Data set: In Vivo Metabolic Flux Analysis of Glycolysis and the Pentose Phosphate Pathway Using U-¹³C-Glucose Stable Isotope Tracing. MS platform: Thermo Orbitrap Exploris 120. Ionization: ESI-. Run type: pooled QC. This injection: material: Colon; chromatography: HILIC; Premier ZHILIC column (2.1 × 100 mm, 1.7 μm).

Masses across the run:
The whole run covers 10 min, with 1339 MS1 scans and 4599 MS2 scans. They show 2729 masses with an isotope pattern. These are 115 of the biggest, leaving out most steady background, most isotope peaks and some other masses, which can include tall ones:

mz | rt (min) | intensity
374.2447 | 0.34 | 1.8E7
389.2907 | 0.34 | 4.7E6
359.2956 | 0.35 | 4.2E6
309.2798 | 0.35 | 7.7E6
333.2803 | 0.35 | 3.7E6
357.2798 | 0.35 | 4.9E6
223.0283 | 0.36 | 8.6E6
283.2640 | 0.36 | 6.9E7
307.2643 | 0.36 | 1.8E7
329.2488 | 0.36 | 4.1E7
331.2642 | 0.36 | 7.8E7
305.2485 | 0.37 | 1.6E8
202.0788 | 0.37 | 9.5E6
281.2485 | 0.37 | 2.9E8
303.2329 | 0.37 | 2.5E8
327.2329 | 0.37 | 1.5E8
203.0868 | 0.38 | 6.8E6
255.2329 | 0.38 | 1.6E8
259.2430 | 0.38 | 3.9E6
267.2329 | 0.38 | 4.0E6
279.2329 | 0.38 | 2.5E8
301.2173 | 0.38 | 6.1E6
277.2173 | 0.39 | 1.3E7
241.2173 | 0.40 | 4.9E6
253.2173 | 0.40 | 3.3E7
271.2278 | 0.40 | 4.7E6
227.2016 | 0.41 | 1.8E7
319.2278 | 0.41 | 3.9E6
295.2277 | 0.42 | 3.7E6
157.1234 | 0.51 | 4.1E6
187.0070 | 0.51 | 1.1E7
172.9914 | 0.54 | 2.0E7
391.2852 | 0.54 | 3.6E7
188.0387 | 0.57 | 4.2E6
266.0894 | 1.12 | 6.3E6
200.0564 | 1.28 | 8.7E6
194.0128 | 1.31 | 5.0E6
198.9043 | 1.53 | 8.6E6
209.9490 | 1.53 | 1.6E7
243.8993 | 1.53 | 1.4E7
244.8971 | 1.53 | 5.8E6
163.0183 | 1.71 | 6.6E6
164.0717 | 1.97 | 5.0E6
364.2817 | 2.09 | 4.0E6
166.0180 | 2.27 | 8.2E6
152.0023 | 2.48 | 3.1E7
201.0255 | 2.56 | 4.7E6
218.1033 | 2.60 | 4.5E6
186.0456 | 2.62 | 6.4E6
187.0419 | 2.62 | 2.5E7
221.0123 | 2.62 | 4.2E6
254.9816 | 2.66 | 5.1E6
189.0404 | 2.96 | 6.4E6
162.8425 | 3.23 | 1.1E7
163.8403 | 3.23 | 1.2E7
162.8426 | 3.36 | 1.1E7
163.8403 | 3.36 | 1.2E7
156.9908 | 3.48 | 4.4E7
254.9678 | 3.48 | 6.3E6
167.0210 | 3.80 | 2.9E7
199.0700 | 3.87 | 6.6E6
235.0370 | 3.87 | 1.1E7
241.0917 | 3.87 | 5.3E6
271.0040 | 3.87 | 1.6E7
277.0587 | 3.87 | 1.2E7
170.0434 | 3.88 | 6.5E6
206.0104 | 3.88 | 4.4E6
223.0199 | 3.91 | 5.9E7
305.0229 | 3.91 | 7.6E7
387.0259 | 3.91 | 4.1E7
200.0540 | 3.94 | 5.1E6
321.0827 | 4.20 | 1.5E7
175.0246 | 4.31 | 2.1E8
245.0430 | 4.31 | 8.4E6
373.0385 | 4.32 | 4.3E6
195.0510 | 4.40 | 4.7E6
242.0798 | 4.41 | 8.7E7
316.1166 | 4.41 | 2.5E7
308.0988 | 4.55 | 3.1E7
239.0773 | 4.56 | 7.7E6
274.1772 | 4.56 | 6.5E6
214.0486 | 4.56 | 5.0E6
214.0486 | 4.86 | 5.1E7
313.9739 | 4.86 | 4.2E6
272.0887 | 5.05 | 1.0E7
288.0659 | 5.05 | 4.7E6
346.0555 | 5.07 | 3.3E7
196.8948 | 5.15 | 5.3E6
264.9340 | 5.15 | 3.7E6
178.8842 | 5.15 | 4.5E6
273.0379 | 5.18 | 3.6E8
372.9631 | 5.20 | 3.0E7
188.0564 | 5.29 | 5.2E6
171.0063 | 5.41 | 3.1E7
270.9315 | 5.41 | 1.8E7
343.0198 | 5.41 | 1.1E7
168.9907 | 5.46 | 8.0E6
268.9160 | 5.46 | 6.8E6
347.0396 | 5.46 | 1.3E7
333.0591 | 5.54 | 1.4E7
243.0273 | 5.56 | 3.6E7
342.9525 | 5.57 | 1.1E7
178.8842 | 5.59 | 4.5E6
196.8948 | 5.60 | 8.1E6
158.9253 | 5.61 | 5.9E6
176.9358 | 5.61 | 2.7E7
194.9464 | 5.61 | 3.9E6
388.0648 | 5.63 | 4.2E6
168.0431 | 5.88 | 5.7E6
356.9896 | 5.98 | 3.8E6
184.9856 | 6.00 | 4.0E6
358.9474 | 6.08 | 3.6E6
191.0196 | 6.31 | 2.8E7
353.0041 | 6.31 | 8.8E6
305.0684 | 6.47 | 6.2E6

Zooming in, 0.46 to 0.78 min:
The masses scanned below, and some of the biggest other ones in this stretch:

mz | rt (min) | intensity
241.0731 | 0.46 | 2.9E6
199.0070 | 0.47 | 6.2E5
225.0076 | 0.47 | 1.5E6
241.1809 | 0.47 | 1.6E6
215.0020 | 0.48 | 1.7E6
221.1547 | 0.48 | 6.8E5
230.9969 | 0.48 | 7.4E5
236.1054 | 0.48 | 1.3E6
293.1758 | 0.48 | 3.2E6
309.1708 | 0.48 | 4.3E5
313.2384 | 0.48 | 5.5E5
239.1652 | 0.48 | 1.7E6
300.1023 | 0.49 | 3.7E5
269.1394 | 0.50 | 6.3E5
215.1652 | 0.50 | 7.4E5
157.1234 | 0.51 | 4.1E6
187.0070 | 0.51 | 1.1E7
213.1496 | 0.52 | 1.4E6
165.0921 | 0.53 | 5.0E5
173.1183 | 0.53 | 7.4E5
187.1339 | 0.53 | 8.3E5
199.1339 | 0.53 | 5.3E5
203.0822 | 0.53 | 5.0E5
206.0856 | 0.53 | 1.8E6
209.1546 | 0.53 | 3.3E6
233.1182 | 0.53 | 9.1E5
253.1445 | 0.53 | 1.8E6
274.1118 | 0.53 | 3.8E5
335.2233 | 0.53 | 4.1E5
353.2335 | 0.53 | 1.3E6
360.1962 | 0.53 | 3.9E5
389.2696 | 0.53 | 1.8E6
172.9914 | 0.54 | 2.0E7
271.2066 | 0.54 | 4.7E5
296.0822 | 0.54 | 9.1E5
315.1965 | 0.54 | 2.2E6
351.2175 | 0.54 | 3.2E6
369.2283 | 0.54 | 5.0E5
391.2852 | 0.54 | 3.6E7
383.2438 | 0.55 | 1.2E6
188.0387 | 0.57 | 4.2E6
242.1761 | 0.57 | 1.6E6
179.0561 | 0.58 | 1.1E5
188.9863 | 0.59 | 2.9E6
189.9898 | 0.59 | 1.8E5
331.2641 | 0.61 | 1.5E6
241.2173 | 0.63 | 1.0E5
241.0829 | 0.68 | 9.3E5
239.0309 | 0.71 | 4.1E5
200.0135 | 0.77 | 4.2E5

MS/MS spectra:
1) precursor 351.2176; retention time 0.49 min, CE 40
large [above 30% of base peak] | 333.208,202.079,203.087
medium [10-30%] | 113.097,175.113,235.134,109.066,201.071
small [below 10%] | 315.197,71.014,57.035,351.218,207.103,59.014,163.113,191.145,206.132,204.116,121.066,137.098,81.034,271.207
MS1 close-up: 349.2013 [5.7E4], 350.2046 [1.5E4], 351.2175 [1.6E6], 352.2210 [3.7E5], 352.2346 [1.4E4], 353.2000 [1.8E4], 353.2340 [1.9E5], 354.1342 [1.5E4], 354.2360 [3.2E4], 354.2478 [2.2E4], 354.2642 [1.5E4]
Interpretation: Peaks explained: 333.208 C20H29O4-, 113.097 C7H13O-. C20H31O5-; most likely C20H32O5 as [M-H]-. No structure assigned. Likely class: Fatty Acyls.
Candidates for C20H32O5 [M-H]-, with the chance of each: 13,14-dihydro-15-keto Prostaglandin E2, CCCCCC(=O)CCC1C(O)CC(=O)C1CC=CCCCC(=O)O, p=0.22; none of these, p=0.78

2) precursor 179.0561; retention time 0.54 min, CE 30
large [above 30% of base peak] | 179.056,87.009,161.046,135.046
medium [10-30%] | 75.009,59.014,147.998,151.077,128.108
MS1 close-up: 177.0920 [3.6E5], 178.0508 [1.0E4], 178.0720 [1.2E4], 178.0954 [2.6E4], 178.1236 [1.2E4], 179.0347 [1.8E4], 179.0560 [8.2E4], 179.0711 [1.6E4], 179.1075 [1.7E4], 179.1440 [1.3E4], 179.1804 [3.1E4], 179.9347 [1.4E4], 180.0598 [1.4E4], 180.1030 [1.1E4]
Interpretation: Assigned ions: 161.046 C6H9O5-, 87.009 C3H3O3-, 75.009 C2H3O3-, 59.014 C2H3O2-. Composition C6H11O6-; not identified further.

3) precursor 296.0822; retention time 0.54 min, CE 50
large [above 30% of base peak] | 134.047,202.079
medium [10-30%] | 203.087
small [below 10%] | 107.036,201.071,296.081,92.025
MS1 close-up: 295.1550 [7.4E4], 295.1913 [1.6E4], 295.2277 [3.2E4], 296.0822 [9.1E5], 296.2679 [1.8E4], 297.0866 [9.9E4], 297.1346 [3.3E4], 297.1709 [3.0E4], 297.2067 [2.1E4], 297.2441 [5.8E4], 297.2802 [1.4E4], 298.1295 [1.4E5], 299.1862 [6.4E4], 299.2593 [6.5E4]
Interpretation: Assigned ions: 134.047 C5H4N5-, 107.036 C4H3N4-, 92.025 C4H2N3-. Likely 5'-methylthioadenosine, CSCC1OC(n2cnc3c(N)ncnc32)C(O)C1O or a close isomer (C11H15N5O3S, [M-H]-).
Candidates for C11H15N5O3S [M-H]-, with the chance of each: 5'-methylthioadenosine, CSCC1OC(n2cnc3c(N)ncnc32)C(O)C1O, p=0.38; none of these, p=0.62

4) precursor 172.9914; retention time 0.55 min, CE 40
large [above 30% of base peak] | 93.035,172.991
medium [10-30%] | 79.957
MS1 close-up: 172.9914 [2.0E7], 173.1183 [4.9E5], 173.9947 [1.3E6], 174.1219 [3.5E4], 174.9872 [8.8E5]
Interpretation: C6H6O4S, seen as [M-H]-; assigned to Phenylsulfate, O=S(=O)(O)Oc1ccccc1. Likely class: Organic sulfuric acids and derivatives.
Candidates for C6H6O4S [M-H]-, with the chance of each: Phenylsulfate, O=S(=O)(O)Oc1ccccc1, p=0.91; none of these, p=0.09

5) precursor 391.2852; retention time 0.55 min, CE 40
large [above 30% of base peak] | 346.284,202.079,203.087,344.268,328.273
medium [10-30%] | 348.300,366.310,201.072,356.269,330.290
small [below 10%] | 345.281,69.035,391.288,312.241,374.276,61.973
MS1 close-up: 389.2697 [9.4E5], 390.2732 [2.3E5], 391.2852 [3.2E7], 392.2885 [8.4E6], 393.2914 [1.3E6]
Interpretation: Composition C24H39O4-; not identified further. This scan alone may not settle the call. Some main peaks are unassigned, so the spectrum may be mixed.

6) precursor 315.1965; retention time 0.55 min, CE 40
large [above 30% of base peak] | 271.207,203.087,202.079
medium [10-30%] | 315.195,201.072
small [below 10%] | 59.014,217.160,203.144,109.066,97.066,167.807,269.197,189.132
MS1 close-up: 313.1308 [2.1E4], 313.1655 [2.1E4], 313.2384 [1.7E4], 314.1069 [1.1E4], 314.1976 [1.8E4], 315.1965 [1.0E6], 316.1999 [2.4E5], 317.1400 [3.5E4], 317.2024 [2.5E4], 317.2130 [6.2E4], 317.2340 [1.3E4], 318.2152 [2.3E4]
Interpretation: Losses from the precursor: CO2 to 271.207. Assigned ions: 271.207 C19H27O-, 217.160 C15H21O-, 59.014 C2H3O2-. [M-H]- of C20H28O3; best candidate, uncertain: 15-deoxy-PGJ2, CCCCCC=CC=C1C(=O)C=CC1CC=CCCCC(=O)O. Some main peaks are unassigned, so the spectrum may be mixed.

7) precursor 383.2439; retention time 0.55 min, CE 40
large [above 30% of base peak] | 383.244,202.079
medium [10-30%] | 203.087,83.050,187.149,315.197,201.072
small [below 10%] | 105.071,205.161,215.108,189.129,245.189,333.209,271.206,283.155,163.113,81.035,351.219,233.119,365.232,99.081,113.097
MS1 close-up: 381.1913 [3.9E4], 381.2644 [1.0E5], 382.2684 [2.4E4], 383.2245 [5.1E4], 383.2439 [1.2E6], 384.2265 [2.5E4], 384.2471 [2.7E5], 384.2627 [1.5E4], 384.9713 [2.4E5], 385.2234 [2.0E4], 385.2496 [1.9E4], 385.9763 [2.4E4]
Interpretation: Peaks explained: 315.197 C20H27O3-, 205.161 C14H21O-, 189.129 C13H17O-, 187.149 C14H19-, 105.071 C8H9-, 83.050 C5H7O-. C21H35O6-; most likely C21H36O6 as [M-H]-. No structure assigned. Likely class: Fatty Acyls.

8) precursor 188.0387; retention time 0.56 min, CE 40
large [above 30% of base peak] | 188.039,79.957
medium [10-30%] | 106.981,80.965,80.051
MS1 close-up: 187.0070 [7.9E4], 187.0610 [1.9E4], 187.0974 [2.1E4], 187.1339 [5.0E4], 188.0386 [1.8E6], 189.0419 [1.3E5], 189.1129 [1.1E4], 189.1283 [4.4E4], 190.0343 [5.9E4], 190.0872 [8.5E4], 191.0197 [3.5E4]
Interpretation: Fragment formulas: 106.981 C2H3O3S-, 80.965 HO3S-, 80.051 C5H6N-. C7H10NO3S-; most likely C7H11NO3S as [M-H]-. No structure assigned.
Candidates for C7H11NO3S [M-H]-, with the chance of each: O=S(=O)(O)CCN1C=CC=CC1, p=0.23; none of these, p=0.77

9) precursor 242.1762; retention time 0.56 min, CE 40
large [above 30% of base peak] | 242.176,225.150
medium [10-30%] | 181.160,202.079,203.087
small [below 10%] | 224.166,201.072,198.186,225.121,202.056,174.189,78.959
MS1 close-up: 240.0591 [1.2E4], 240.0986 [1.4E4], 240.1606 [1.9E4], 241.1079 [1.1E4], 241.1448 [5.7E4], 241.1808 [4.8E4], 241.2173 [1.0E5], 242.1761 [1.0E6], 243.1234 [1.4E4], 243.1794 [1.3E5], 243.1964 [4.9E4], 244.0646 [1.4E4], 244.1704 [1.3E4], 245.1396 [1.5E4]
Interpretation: C13H24NO3-; most likely C13H25NO3 as [M-H]-. No structure assigned. Likely class: Fatty Acyls.
Candidates for C13H25NO3 [M-H]-, with the chance of each: 13-amino-13-oxotridecanoic acid, NC(=O)CCCCCCCCCCCC(=O)O (in silico), p=0.18; none of these, p=0.82

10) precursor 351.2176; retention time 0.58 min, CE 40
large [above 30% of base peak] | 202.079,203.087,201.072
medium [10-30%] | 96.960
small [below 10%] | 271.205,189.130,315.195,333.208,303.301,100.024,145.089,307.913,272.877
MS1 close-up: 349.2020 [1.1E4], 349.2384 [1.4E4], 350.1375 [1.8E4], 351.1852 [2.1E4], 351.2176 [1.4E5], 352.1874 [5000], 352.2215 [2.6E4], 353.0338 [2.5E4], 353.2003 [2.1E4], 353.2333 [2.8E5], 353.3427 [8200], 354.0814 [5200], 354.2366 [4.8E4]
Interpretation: Tentative composition C20H31O5-. Some main peaks are unassigned, so the spectrum may be mixed.

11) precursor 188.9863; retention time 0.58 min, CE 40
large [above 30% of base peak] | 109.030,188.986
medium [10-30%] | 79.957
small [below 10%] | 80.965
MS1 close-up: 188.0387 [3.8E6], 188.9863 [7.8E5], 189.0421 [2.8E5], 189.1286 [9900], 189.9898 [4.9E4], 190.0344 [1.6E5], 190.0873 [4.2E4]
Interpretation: C6H5O5S-; most likely C6H6O5S as [M-H]-. No structure assigned.
Candidates for C6H6O5S [M-H]-, with the chance of each: Pyrocatechol sulfate, O=S(=O)(O)Oc1ccccc1O, p=0.33; Quinol sulfate, O=S(=O)(O)Oc1ccc(O)cc1, p=0.05; none of these, p=0.62

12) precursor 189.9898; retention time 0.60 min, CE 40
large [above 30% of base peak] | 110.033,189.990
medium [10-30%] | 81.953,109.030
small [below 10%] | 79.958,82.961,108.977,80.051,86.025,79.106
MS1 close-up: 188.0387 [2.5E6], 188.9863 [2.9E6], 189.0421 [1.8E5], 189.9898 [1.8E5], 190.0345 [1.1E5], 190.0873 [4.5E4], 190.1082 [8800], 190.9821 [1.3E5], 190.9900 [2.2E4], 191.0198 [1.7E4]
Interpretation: Losses from the precursor: SO3 to 110.033. Composition C6H5O5S-; not identified further. What was isolated is the M+1 isotope of that ion.

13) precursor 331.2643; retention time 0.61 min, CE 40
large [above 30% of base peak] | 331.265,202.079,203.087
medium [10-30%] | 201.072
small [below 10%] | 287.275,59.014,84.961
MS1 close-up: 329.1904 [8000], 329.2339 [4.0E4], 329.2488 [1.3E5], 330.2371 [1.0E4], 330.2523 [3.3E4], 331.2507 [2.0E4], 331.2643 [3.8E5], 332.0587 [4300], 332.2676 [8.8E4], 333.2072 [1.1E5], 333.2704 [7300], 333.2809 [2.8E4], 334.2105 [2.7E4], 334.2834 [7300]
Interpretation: Assigned ions: 287.275 C21H35-, 59.014 C2H3O2-. Composition C22H35O2-; not identified further. Some main peaks are unassigned, so the spectrum may be mixed.

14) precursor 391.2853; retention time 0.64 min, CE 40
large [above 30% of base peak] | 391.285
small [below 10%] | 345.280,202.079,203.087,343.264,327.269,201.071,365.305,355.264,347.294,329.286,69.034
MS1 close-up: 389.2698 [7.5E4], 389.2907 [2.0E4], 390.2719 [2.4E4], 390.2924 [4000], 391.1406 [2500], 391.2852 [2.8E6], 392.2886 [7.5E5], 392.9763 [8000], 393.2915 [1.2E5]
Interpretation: C24H40O4, [M-H]-: Deoxycholic acid or an isomer (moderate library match). CC(CCC(=O)O)C1CCC2C3CCC4CC(O)CCC4(C)C3CC(O)C12C The isomer ChenoDeoxyCholic acid (CC(CCC(=O)O)C1CCC2C3C(O)CC4CC(O)CCC4(C)C3CCC12C) fits about as well. Class: Lipids and lipid-like molecules / Steroids and steroid derivatives.

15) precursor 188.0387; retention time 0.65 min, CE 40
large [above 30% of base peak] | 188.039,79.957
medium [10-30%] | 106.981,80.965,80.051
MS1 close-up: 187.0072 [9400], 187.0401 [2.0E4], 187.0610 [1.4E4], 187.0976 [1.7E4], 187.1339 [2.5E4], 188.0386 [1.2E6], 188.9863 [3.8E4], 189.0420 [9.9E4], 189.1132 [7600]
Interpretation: Fragment formulas: 106.981 C2H3O3S-, 80.965 HO3S-, 80.051 C5H6N-. C7H10NO3S-; most likely C7H11NO3S as [M-H]-. No structure assigned.
Candidates for C7H11NO3S [M-H]-, with the chance of each: O=S(=O)(O)CCN1C=CC=CC1, p=0.23; none of these, p=0.77

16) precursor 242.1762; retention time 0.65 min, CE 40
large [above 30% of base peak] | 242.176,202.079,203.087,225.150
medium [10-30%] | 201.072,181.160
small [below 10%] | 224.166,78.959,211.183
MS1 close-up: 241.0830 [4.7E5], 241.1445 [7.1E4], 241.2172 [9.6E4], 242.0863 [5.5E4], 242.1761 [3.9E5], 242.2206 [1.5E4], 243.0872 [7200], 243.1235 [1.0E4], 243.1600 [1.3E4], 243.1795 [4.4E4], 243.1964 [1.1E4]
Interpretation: Losses from the precursor: NH3 to 225.150. Fragments: 225.150 C13H21O3-, 224.166 C13H22NO2-, 181.160 C12H21O-. C13H24NO3-; most likely C13H25NO3 as [M-H]-. No structure assigned. Some main peaks are unassigned, so the spectrum may be mixed.

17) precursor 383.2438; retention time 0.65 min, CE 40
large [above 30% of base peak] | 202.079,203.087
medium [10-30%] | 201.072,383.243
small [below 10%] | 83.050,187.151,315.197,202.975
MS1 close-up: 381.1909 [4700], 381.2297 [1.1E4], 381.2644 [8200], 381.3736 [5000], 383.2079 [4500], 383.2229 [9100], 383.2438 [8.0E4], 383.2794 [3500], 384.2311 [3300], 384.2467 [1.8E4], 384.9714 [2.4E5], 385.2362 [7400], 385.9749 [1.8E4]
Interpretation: Tentative composition C21H35O6-.

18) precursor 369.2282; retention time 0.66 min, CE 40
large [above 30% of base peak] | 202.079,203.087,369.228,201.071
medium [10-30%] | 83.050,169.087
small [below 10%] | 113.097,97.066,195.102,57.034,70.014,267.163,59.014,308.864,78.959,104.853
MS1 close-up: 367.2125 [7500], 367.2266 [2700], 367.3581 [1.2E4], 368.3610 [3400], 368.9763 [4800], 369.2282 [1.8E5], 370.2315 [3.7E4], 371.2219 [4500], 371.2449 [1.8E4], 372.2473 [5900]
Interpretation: Composition C20H33O6-; not identified further. This ion alone may not settle the call.

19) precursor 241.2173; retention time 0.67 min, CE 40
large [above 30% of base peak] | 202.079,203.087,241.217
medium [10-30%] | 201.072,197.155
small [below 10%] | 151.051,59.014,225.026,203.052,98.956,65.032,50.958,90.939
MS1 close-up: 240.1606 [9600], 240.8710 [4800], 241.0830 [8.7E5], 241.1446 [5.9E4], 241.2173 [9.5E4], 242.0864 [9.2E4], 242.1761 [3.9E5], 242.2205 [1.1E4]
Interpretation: Assigned ions: 197.155 C12H21O2-, 59.014 C2H3O2-. Composition C15H29O2-; not identified further. Some main peaks are unassigned, so the spectrum may be mixed. The spectrum may be mixed.

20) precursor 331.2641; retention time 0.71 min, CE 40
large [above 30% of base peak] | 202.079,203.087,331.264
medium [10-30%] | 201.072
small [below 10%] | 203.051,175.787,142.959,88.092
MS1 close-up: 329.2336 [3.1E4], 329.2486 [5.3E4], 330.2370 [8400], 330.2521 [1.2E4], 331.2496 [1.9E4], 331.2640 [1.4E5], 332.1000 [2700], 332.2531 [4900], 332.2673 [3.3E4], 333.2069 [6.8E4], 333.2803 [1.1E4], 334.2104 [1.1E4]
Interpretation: Composition C22H35O2-; not identified further. This ion alone may not settle the call. Some main peaks are unassigned, so the spectrum may be mixed.

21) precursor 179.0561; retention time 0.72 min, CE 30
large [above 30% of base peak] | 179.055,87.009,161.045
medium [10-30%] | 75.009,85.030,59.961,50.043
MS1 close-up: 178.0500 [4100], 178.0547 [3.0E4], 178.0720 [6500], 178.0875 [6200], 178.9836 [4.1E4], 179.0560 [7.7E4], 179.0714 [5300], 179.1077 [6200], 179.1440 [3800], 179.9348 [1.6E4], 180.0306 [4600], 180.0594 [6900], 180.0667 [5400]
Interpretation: Composition C6H11O6-; not identified further.

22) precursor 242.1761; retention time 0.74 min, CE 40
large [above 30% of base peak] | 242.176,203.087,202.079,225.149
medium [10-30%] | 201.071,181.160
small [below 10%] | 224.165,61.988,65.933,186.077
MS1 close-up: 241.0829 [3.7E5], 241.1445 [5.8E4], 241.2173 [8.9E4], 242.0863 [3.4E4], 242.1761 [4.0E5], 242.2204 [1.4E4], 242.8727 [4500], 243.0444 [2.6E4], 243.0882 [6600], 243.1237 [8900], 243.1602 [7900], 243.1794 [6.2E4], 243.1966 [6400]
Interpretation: Losses from the precursor: NH3 to 225.149. Fragment formulas: 225.149 C13H21O3-, 224.165 C13H22NO2-, 181.160 C12H21O-. C13H24NO3-; most likely C13H25NO3 as [M-H]-. No structure assigned. Some main peaks are unassigned, so the spectrum may be mixed.

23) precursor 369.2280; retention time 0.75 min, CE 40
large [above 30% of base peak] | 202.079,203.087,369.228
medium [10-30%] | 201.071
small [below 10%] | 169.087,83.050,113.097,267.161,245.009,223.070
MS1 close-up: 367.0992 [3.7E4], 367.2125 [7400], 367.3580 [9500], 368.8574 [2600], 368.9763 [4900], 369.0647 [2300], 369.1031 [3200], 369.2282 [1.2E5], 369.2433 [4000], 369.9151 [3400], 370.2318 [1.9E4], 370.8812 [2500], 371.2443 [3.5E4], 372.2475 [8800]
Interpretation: Composition C20H33O6-; not identified further. This scan alone may not settle the call.

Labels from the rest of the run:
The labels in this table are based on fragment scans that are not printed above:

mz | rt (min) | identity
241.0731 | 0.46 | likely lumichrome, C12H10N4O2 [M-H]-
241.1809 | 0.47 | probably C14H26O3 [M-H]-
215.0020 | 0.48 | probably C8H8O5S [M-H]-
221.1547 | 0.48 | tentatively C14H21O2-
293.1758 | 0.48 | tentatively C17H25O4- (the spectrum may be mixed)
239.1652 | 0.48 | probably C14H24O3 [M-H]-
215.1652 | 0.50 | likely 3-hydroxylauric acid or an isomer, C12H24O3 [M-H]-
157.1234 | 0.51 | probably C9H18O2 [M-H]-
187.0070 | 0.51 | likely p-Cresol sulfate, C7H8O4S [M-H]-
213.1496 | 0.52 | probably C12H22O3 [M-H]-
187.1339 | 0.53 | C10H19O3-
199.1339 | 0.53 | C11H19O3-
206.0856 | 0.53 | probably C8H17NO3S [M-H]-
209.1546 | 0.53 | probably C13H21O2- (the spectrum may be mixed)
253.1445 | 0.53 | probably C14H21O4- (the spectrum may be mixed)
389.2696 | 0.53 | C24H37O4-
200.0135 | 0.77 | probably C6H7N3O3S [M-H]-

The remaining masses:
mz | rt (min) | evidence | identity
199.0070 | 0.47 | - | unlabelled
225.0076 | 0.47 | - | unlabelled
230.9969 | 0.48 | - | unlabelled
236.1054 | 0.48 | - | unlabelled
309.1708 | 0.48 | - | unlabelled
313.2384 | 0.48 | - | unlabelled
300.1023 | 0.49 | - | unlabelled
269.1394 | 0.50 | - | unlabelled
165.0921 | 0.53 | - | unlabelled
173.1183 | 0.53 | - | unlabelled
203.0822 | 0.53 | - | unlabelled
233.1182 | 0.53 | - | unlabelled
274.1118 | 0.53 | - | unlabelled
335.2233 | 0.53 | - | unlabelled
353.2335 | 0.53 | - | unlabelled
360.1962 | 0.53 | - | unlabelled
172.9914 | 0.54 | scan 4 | Phenylsulfate, C6H6O4S [M-H]-
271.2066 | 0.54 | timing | probably an in-source fragment of the molecule that gives 315.1965 (tentatively 15-deoxy-PGJ2)
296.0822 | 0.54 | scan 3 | likely 5'-methylthioadenosine or an isomer, C11H15N5O3S [M-H]-
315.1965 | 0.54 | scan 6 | tentatively 15-deoxy-PGJ2, C20H28O3 [M-H]- (the spectrum may be mixed)
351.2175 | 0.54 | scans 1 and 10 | probably C20H32O5 [M-H]-
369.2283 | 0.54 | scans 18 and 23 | probably C20H33O6-
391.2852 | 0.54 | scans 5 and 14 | tentatively Deoxycholic acid or an isomer, C24H40O4 [M-H]-
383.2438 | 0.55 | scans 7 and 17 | probably C21H36O6 [M-H]-
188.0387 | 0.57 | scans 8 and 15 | probably C7H11NO3S [M-H]-
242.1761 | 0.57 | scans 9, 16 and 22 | probably C13H25NO3 [M-H]-
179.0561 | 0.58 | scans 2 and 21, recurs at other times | C6H11O6- (perhaps background, or a peak's tail)
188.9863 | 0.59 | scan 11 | probably C6H6O5S [M-H]-
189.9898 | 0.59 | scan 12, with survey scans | probably an isotope peak of 188.9863
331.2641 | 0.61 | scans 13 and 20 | probably C22H35O2- (the spectrum may be mixed)
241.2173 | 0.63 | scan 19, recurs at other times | probably C15H29O2- (the spectrum may be mixed) (perhaps background, or a peak's tail)
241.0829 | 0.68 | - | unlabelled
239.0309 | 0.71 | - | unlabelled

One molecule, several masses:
- At 0.54 min, 2 masses probably come from one molecule, tentatively 15-deoxy-PGJ2 (C20H28O3): 315.1965 [M-H]- and 271.2066 fragment.